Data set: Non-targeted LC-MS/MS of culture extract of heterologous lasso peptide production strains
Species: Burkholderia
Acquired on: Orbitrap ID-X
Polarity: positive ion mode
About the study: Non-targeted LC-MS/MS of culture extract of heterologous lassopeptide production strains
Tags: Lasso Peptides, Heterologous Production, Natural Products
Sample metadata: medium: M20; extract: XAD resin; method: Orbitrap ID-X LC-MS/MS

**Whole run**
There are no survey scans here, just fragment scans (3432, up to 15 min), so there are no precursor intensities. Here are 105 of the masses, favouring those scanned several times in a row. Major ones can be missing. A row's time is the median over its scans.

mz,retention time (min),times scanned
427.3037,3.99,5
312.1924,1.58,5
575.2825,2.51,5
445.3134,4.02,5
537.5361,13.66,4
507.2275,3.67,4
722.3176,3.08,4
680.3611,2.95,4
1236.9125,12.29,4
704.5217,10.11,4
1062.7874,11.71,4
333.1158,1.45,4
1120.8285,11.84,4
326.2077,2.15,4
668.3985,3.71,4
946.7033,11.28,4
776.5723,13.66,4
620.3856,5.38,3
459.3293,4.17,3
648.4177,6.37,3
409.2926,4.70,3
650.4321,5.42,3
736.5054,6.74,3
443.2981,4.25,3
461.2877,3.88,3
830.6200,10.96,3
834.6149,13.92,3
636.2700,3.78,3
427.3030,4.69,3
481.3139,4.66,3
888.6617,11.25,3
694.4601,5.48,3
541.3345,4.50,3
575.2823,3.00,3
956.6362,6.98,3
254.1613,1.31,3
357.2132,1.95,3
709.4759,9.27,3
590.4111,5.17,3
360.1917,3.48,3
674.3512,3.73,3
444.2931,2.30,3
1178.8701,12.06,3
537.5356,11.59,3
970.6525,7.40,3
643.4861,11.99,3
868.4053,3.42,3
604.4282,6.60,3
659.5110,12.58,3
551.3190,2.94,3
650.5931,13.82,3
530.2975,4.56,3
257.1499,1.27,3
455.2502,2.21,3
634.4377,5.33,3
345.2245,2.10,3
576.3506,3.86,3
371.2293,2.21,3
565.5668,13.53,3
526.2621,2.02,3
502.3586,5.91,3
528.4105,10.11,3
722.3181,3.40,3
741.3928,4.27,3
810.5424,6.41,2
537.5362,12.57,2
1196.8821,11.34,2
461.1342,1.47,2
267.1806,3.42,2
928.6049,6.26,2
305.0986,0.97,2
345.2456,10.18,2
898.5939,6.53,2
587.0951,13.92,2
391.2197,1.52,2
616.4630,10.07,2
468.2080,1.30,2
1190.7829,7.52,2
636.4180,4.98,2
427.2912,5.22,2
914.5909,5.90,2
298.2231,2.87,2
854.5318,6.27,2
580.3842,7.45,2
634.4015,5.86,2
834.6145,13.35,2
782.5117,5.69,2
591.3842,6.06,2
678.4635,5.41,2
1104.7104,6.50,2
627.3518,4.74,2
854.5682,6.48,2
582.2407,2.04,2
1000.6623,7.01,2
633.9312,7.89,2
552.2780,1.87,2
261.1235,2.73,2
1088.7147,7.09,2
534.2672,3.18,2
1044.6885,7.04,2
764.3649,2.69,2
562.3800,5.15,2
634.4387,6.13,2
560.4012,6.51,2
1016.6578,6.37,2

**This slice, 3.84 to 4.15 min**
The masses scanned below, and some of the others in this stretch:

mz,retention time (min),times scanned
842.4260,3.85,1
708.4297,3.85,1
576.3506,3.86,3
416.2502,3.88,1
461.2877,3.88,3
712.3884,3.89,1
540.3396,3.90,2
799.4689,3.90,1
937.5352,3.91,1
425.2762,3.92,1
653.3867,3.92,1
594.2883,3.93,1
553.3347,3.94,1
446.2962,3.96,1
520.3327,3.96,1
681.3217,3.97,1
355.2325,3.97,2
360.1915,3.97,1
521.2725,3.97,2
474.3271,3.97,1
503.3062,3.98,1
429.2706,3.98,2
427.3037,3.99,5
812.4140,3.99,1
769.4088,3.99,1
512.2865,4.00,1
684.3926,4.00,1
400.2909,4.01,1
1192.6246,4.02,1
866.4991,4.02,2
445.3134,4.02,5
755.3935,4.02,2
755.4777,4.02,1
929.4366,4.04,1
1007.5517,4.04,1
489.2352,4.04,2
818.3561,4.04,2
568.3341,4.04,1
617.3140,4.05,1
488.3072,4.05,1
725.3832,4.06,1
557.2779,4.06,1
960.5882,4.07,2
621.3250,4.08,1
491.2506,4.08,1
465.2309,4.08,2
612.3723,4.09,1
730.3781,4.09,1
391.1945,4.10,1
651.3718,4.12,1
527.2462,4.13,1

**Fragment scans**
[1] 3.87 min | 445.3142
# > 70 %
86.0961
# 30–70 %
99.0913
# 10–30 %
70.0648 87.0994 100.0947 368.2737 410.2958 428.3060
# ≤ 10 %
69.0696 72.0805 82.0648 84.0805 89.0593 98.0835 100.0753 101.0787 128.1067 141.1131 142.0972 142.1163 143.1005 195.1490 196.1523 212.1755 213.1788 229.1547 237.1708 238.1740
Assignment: Likely formula C20H37N5O5 ([M+NH4]+, ion C20H41N6O5+).
Peak formulas, by exact mass:
- 69.0696 C5H9+
- 70.0648 C4H8N+
- 82.0648 C5H8N+
- 86.0961 C5H12N+
- 99.0913 C5H11N2+
- 100.0753 C5H10NO+
- 141.1131 C6H13N4+
- 142.0972 C6H12N3O+
- 212.1755 C11H22N3O+
Chance of each structure for C20H37N5O5 [M+NH4]+:
- CC(=O)NC(CC(C)C)C(=O)NC(CC(C)C)C(=O)NC(C=O)CCCNC(N)=O 14%
- something else 86%

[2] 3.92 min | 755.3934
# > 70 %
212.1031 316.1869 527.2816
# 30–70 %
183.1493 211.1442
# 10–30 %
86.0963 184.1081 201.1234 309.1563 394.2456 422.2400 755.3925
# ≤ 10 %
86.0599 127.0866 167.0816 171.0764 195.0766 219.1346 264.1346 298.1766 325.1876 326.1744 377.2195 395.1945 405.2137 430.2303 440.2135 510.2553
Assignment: Likely formula C33H54N8O12 ([M+H]+, ion C33H55N8O12+).
Peak formulas, by exact mass:
- 86.0599 C4H8NO+
- 86.0963 C5H12N+
- 127.0866 C6H11N2O+
- 167.0816 C8H11N2O2+
- 171.0764 C7H11N2O3+
- 183.1493 C10H19N2O+
- 184.1081 C8H14N3O2+
- 195.0766 C9H11N2O3+
- 201.1234 C9H17N2O3+
- 211.1442 C11H19N2O2+
- 212.1031 C9H14N3O3+
- 264.1346 C13H18N3O3+
- 326.1744 C20H24NO3+
- 394.2456 C19H32N5O4+
- 395.1945 C19H23N8O2+
- 430.2303 C18H32N5O7+
- 755.3925 C33H55N8O12+ (precursor)

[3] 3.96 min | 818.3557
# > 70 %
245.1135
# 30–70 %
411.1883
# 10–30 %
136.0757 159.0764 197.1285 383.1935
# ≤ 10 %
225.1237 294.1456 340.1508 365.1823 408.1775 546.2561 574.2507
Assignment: By mass alone: 159.0764 C6H11N2O3+, 136.0757 C8H10NO+.

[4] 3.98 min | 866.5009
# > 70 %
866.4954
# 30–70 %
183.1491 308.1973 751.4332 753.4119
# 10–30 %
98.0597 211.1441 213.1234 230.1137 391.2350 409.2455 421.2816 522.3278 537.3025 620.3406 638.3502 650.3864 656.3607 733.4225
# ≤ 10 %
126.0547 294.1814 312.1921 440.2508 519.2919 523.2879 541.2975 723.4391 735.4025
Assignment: Tentatively CCC(C)C(N)C(=O)N1CCCC1C(=O)N1CCCC1C(=O)NC(CC(C)C)C(=O)NC(C(=O)NC(CCC(N)=O)C(=O)NC(C(=O)N1CCCC1C(=O)O)C(C)O)C(C)O or a related isomer (C40H67N9O12, [M+H]+). Likely class: Polypeptides.
Peak formulas, by exact mass:
- 98.0597 C5H8NO+
- 126.0547 C6H8NO2+
- 183.1491 C10H19N2O+
- 211.1441 C11H19N2O2+
- 213.1234 C10H17N2O3+
- 230.1137 C9H16N3O4+
- 294.1814 C15H24N3O3+
- 308.1973 C16H26N3O3+
- 656.3607 C29H50N7O10+
- 733.4225 C35H57N8O9+
- 751.4332 C35H59N8O10+
- 753.4119 C34H57N8O11+
- 866.4954 C40H68N9O12+ (precursor)
Chance of each structure for C40H67N9O12 [M+H]+:
- CCC(C)C(N)C(=O)N1CCCC1C(=O)N1CCCC1C(=O)NC(CC(C)C)C(=O)NC(C(=O)NC(CCC(N)=O)C(=O)NC(C(=O)N1CCCC1C(=O)O)C(C)O)C(C)O 10%
- something else 90%

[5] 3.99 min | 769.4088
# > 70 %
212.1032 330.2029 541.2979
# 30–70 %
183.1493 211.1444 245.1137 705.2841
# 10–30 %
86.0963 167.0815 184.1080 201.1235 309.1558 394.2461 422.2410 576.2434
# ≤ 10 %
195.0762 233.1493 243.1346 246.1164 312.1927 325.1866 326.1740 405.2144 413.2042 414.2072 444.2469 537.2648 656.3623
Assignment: Likely formula C34H56N8O12 ([M+H]+, ion C34H57N8O12+).
Peak formulas, by exact mass:
- 86.0963 C5H12N+
- 167.0815 C8H11N2O2+
- 183.1493 C10H19N2O+
- 184.1080 C8H14N3O2+
- 195.0762 C9H11N2O3+
- 201.1235 C9H17N2O3+
- 211.1444 C11H19N2O2+
- 212.1032 C9H14N3O3+
- 233.1493 C10H21N2O4+
- 326.1740 C20H24NO3+
- 576.2434 C29H38NO11+

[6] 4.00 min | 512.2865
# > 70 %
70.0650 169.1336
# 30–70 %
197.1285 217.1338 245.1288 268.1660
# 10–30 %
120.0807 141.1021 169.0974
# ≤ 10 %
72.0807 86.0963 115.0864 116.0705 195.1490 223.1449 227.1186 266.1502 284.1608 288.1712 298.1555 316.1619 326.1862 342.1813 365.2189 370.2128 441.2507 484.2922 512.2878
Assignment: Likely formula C27H37N5O5 ([M+H]+, ion C27H38N5O5+). Likely class: Carboxylic acids and derivatives.
Peak formulas, by exact mass:
- 70.0650 C4H8N+
- 72.0807 C4H10N+
- 86.0963 C5H12N+
- 116.0705 C5H10NO2+
- 120.0807 C8H10N+
- 141.1021 C7H13N2O+
- 169.0974 C8H13N2O2+
- 169.1336 C9H17N2O+
- 197.1285 C10H17N2O2+
- 217.1338 C13H17N2O+
- 245.1288 C14H17N2O2+
- 268.1660 C13H22N3O3+
- 288.1712 C16H22N3O2+
- 316.1619 C12H22N5O5+
- 326.1862 C19H24N3O2+
- 342.1813 C19H24N3O3+
- 365.2189 C18H29N4O4+
- 370.2128 C21H28N3O3+
- 484.2922 C26H38N5O4+ (CO lost)
- 512.2878 C27H38N5O5+ (precursor)
Chance of each structure for C27H37N5O5 [M+H]+:
- CC1NC(=O)C(C(C)C)NC(=O)C2CCCN2C(=O)C(Cc2ccccc2)NC(=O)C2CCCN2C1=O (in silico) 15%
- something else 85%

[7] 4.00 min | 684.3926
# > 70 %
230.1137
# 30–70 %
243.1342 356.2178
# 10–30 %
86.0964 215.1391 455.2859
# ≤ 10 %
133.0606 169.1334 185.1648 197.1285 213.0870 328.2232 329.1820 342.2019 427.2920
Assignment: Likely formula C31H53N7O10 ([M+H]+, ion C31H54N7O10+). Likely class: Carboxylic acids and derivatives.
Peak formulas, by exact mass:
- 86.0964 C5H12N+
- 133.0606 C4H9N2O3+
- 185.1648 C10H21N2O+
- 213.0870 C9H13N2O4+
- 215.1391 C10H19N2O3+

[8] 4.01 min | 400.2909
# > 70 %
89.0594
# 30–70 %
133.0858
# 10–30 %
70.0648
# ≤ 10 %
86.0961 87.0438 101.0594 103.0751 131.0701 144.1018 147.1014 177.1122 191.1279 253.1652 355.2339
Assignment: Likely formula C18H38O8 ([M+NH4]+, ion C18H42NO8+). Likely class: Organooxygen compounds.
Peak formulas, by exact mass:
- 87.0438 C4H7O2+
- 89.0594 C4H9O2+
- 103.0751 C5H11O2+
- 147.1014 C7H15O3+
- 177.1122 C8H17O4+
- 355.2339 C16H35O8+ (C2H7N lost)
Chance of each structure for C18H38O8 [M+NH4]+:
- CC(O)COC(C)COC(C)COC(C)COCCOCCOCCO (in silico) 7%
- CC(CO)OCC(C)OCC(C)OCC(C)OCCOCCOCCO (in silico) 6%
- something else 87%

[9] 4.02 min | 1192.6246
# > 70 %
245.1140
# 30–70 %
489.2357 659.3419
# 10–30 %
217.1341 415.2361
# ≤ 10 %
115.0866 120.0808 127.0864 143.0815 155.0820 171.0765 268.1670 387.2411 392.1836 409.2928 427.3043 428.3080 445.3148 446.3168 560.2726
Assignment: Likely formula C29H41N5O8 ([2M+NH4]+, ion C58H86N11O16+). This ion alone may not settle the call.
Peak formulas, by exact mass:
- 171.0765 C7H11N2O3+
- 217.1341 C13H17N2O+
- 387.2411 C10H31N10O6+

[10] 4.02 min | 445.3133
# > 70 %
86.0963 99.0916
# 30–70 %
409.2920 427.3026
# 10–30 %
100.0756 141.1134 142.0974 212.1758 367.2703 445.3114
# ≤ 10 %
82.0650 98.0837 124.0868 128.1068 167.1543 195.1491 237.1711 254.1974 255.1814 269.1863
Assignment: Likely formula C20H40N6O5 ([M+H]+, ion C20H41N6O5+). Likely class: Carboxylic acids and derivatives.
Peak formulas, by exact mass:
- 82.0650 C5H8N+
- 86.0963 C5H12N+
- 99.0916 C5H11N2+
- 100.0756 C5H10NO+
- 128.1068 C7H14NO+
- 141.1134 C6H13N4+
- 142.0974 C6H12N3O+
- 167.1543 C10H19N2+
- 195.1491 C11H19N2O+
- 212.1758 C11H22N3O+
- 237.1711 C12H21N4O+
- 367.2703 C19H35N4O3+ (CH6N2O2 lost)
- 409.2920 C20H37N6O3+ (2 H2O lost)
- 427.3026 C20H39N6O4+ (H2O lost)
- 445.3114 C20H41N6O5+ (precursor)

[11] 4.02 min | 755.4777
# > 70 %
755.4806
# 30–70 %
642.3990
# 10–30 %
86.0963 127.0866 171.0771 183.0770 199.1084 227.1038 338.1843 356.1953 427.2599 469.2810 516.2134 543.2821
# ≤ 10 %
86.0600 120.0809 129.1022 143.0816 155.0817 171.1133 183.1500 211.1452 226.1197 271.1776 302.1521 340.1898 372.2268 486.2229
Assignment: By mass alone: 155.0817 C7H11N2O2+, 143.0816 C6H11N2O2+, 129.1022 C6H13N2O+, 127.0866 C6H11N2O+, 120.0809 C8H10N+, 86.0963 C5H12N+, 86.0600 C4H8NO+.

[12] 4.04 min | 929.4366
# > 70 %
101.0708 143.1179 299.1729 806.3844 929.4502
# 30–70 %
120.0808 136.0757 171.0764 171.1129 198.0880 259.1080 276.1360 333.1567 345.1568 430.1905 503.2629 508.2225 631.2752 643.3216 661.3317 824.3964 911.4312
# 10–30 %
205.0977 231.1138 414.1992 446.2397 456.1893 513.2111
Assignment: By mass alone: 171.1129 C8H15N2O2+, 171.0764 C7H11N2O3+, 143.1179 C7H15N2O+, 136.0757 C8H10NO+, 120.0808 C8H10N+, 101.0708 C4H9N2O+.

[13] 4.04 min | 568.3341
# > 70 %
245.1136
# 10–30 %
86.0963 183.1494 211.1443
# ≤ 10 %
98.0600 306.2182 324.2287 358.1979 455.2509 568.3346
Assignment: Likely formula C27H45N5O8 ([M+H]+, ion C27H46N5O8+).
Peak formulas, by exact mass:
- 86.0963 C5H12N+
- 183.1494 C10H19N2O+
- 211.1443 C11H19N2O2+
- 245.1136 C10H17N2O5+
- 324.2287 C17H30N3O3+
- 358.1979 C16H28N3O6+
- 568.3346 C27H46N5O8+ (precursor)

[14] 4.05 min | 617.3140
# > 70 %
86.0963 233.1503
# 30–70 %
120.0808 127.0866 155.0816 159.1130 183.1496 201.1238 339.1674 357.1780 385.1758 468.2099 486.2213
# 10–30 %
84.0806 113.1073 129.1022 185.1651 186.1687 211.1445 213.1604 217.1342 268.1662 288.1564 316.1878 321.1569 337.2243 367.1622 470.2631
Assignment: Tentative composition C26H45N6O11+. The call may need more than this one scan.
Peak formulas, by exact mass:
- 84.0806 C5H10N+
- 86.0963 C5H12N+
- 113.1073 C6H13N2+
- 120.0808 C8H10N+
- 127.0866 C6H11N2O+
- 129.1022 C6H13N2O+
- 155.0816 C7H11N2O2+
- 159.1130 C7H15N2O2+
- 183.1496 C10H19N2O+
- 185.1651 C10H21N2O+
- 201.1238 C9H17N2O3+
- 211.1445 C11H19N2O2+
- 213.1604 C11H21N2O2+
- 217.1342 C13H17N2O+
- 268.1662 C13H22N3O3+
- 337.2243 C17H29N4O3+
- 367.1622 C16H23N4O6+
- 468.2099 C20H30N5O8+

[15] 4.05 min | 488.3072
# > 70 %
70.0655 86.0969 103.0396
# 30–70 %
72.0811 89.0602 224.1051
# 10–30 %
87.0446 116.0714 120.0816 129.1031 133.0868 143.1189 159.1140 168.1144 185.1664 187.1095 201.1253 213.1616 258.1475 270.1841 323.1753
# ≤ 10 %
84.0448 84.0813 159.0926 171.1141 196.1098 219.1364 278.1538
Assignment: Likely formula C22H41N5O7 ([M+H]+, ion C22H42N5O7+). Likely class: Carboxylic acids and derivatives. This scan alone may not settle the call.
Peak formulas, by exact mass:
- 70.0655 C4H8N+
- 72.0811 C4H10N+
- 84.0448 C4H6NO+
- 84.0813 C5H10N+
- 86.0969 C5H12N+
- 87.0446 C4H7O2+
- 89.0602 C4H9O2+
- 103.0396 C4H7O3+
- 116.0714 C5H10NO2+
- 120.0816 C8H10N+
- 129.1031 C6H13N2O+
- 187.1095 C11H13N3+•
- 201.1253 C12H15N3+•
- 258.1475 C14H18N4O+•

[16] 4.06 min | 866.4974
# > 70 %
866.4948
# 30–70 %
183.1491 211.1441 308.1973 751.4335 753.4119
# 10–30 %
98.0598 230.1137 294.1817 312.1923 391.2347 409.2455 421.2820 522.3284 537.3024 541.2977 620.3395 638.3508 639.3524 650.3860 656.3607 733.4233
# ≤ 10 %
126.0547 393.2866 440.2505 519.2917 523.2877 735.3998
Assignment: Tentatively CCC(C)C(N)C(=O)N1CCCC1C(=O)N1CCCC1C(=O)NC(CC(C)C)C(=O)NC(C(=O)NC(CCC(N)=O)C(=O)NC(C(=O)N1CCCC1C(=O)O)C(C)O)C(C)O or a related isomer (C40H67N9O12, [M+H]+). Likely class: Polypeptides.
Peak formulas, by exact mass:
- 98.0598 C5H8NO+
- 126.0547 C6H8NO2+
- 183.1491 C10H19N2O+
- 211.1441 C11H19N2O2+
- 230.1137 C9H16N3O4+
- 294.1817 C15H24N3O3+
- 308.1973 C16H26N3O3+
- 393.2866 C21H37N4O3+
- 751.4335 C35H59N8O10+
- 753.4119 C34H57N8O11+
- 866.4948 C40H68N9O12+ (precursor)
Chance of each structure for C40H67N9O12 [M+H]+:
- CCC(C)C(N)C(=O)N1CCCC1C(=O)N1CCCC1C(=O)NC(CC(C)C)C(=O)NC(C(=O)NC(CCC(N)=O)C(=O)NC(C(=O)N1CCCC1C(=O)O)C(C)O)C(C)O 10%
- something else 90%

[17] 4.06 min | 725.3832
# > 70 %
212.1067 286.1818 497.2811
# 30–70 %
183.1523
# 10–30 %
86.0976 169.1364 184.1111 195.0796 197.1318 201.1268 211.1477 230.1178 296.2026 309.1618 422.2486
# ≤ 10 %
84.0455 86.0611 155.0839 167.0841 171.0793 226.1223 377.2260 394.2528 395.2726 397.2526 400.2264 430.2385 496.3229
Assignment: Likely formula C32H52N8O11 ([M+H]+, ion C32H53N8O11+). Likely class: Polypeptides. This scan alone may not settle the call.
Peak formulas, by exact mass:
- 184.1111 C13H14N+
- 195.0796 C14H11O+
- 197.1318 C15H17+
- 201.1268 C14H17O+
- 211.1477 C16H19+
- 212.1067 C14H14NO+
- 226.1223 C15H16NO+
- 230.1178 C14H16NO2+
- 296.2026 C9H26N7O4+
- 309.1618 C8H21N8O5+
- 430.2385 C16H36N3O10+

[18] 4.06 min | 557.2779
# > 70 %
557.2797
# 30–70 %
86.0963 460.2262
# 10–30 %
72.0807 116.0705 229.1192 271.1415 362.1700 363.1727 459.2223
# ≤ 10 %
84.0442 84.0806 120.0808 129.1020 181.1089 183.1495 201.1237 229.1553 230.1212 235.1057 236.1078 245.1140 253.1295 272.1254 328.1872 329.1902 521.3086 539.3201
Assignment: By mass alone: 120.0808 C8H10N+, 116.0705 C5H10NO2+, 86.0963 C5H12N+, 84.0806 C5H10N+, 84.0442 C4H6NO+, 72.0807 C4H10N+.

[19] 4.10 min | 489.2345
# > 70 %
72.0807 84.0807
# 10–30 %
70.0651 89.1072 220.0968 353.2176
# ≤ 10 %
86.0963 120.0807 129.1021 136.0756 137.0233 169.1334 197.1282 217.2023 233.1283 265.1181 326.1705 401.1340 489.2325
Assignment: Likely Cepaciachelin, NCCCCNC(=O)C(CCCCNC(=O)c1cccc(O)c1O)NC(=O)c1cccc(O)c1O (C24H32N4O7, [M+H]+). Likely class: Benzene and substituted derivatives.
Peak formulas, by exact mass:
- 70.0651 C4H8N+
- 72.0807 C4H10N+ (piece *CCCCN)
- 84.0807 C5H10N+
- 89.1072 C4H13N2+ (piece *NCCCCN)
- 129.1021 C6H13N2O+
- 137.0233 C7H5O3+ (piece *C(=O)c1cccc(O)c1O)
- 169.1334 C9H17N2O+
- 217.2023 C10H25N4O+
- 220.0968 C12H14NO3+
- 353.2176 C17H29N4O4+
- 401.1340 C20H21N2O7+ (piece *C(=O)C(CCCCNC(=O)c1cccc(O)c1O)NC(=O)c1cccc(O)c1O)
- 489.2325 C24H33N4O7+ (precursor)
Chance of each structure for C24H32N4O7 [M+H]+:
- Cepaciachelin, NCCCCNC(=O)C(CCCCNC(=O)c1cccc(O)c1O)NC(=O)c1cccc(O)c1O 72%
- something else 28%

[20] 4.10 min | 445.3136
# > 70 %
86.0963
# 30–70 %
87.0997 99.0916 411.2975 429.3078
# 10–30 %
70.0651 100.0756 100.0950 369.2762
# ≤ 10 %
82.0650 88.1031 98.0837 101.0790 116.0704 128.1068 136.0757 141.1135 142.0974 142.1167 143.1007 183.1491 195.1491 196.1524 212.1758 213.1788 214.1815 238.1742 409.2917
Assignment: Likely formula C20H37N5O5 ([M+NH4]+, ion C20H41N6O5+).
Peak formulas, by exact mass:
- 70.0651 C4H8N+
- 82.0650 C5H8N+
- 86.0963 C5H12N+
- 99.0916 C5H11N2+
- 100.0756 C5H10NO+
- 128.1068 C7H14NO+
- 136.0757 C8H10NO+
- 141.1135 C6H13N4+
- 142.0974 C6H12N3O+
- 195.1491 C11H19N2O+
- 212.1758 C11H22N3O+
Chance of each structure for C20H37N5O5 [M+NH4]+:
- CC(=O)NC(CC(C)C)C(=O)NC(CC(C)C)C(=O)NC(C=O)CCCNC(N)=O 13%
- something else 87%

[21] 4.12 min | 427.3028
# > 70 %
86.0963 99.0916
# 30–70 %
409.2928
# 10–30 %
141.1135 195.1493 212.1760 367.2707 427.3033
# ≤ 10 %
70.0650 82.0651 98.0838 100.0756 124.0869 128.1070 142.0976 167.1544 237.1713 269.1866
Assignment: Appears at about the same time as scan 10, and the two masses fit one molecule, C20H40N6O5, as [M+H]+ there and [M+H-H2O]+ here. Without that clue: [M+H]+, C20H38N6O4, CC(=O)NC(CC(C)C)C(=O)NC(CC(C)C)C(=O)NC(C=O)CCCN=C(N)N, leupeptin [level 2] Regioisomers cannot be ruled out by MS2. (Carboxylic acids and derivatives).
Peak formulas, by exact mass:
- 82.0651 C5H8N+
- 86.0963 C5H12N+
- 99.0916 C5H11N2+
- 100.0756 C5H10NO+
- 128.1070 C7H14NO+
- 141.1135 C6H13N4+
- 142.0976 C6H12N3O+
- 167.1544 C10H19N2+
- 195.1493 C11H19N2O+
- 212.1760 C11H22N3O+
- 237.1713 C12H21N4O+
- 269.1866 C14H25N2O3+
- 367.2707 C19H35N4O3+ (CH4N2O lost)
- 409.2928 C20H37N6O3+ (H2O lost)
- 427.3033 C20H39N6O4+ (precursor)

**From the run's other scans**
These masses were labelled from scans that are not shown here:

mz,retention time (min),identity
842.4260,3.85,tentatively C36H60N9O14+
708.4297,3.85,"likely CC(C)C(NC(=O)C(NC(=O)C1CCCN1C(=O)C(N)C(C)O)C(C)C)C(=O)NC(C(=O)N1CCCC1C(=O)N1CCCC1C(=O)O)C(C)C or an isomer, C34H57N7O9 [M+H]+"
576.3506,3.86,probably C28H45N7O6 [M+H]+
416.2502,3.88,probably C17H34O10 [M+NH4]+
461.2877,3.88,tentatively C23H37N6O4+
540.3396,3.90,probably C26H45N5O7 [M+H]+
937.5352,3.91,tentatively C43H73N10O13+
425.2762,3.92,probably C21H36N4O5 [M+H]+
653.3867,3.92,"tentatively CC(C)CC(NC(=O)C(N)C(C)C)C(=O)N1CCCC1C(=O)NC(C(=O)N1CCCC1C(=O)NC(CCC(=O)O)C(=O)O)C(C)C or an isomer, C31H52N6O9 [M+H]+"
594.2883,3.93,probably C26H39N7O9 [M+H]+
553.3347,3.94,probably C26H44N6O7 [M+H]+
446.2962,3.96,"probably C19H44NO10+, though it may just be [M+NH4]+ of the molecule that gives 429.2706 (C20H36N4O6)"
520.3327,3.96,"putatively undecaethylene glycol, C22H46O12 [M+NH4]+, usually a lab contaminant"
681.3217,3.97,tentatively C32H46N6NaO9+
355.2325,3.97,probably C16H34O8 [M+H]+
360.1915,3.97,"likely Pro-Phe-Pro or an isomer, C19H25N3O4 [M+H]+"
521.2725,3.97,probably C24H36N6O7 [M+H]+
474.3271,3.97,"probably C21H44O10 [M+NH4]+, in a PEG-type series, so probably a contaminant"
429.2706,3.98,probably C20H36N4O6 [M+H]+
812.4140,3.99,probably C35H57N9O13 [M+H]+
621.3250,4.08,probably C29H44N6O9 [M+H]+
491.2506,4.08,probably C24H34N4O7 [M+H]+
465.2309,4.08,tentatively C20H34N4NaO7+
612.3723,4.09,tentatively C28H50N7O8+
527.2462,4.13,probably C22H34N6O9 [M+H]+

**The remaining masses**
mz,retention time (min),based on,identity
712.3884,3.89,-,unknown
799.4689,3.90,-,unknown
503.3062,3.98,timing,"probably [M+H]+ of the molecule that gives 520.3327 (putatively undecaethylene glycol), usually a lab contaminant"
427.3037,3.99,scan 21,"putatively leupeptin or an isomer, C20H38N6O4 [M+H]+"
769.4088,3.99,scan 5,probably C34H56N8O12 [M+H]+
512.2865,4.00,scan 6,probably C27H37N5O5 [M+H]+
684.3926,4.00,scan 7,probably C31H53N7O10 [M+H]+
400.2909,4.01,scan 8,probably C18H38O8 [M+NH4]+
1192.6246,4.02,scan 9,probably C29H41N5O8 [2M+NH4]+
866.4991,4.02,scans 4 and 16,"tentatively CCC(C)C(N)C(=O)N1CCCC1C(=O)N1CCCC1C(=O)NC(CC(C)C)C(=O)NC(C(=O)NC(CCC(N)=O)C(=O)NC(C(=O)N1CCCC1C(=O)O)C(C)O)C(C)O or an isomer, C40H67N9O12 [M+H]+"
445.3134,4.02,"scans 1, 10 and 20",probably C20H37N5O5 [M+NH4]+
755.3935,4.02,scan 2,probably C33H54N8O12 [M+H]+
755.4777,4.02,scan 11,unknown
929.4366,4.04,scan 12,unknown
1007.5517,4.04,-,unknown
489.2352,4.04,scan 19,"likely Cepaciachelin, C24H32N4O7 [M+H]+"
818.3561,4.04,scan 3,unknown
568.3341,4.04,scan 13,probably C27H45N5O8 [M+H]+
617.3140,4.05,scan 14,tentatively C26H45N6O11+
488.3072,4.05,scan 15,probably C22H41N5O7 [M+H]+
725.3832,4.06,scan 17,probably C32H52N8O11 [M+H]+
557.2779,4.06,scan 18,unknown
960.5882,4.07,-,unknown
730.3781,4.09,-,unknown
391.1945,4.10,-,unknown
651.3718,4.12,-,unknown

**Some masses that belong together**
- At 3.96 min, 2 masses probably come from one molecule, putatively undecaethylene glycol (C22H46O12), usually a lab contaminant: 520.3327 [M+NH4]+ and 503.3062 [M+H]+.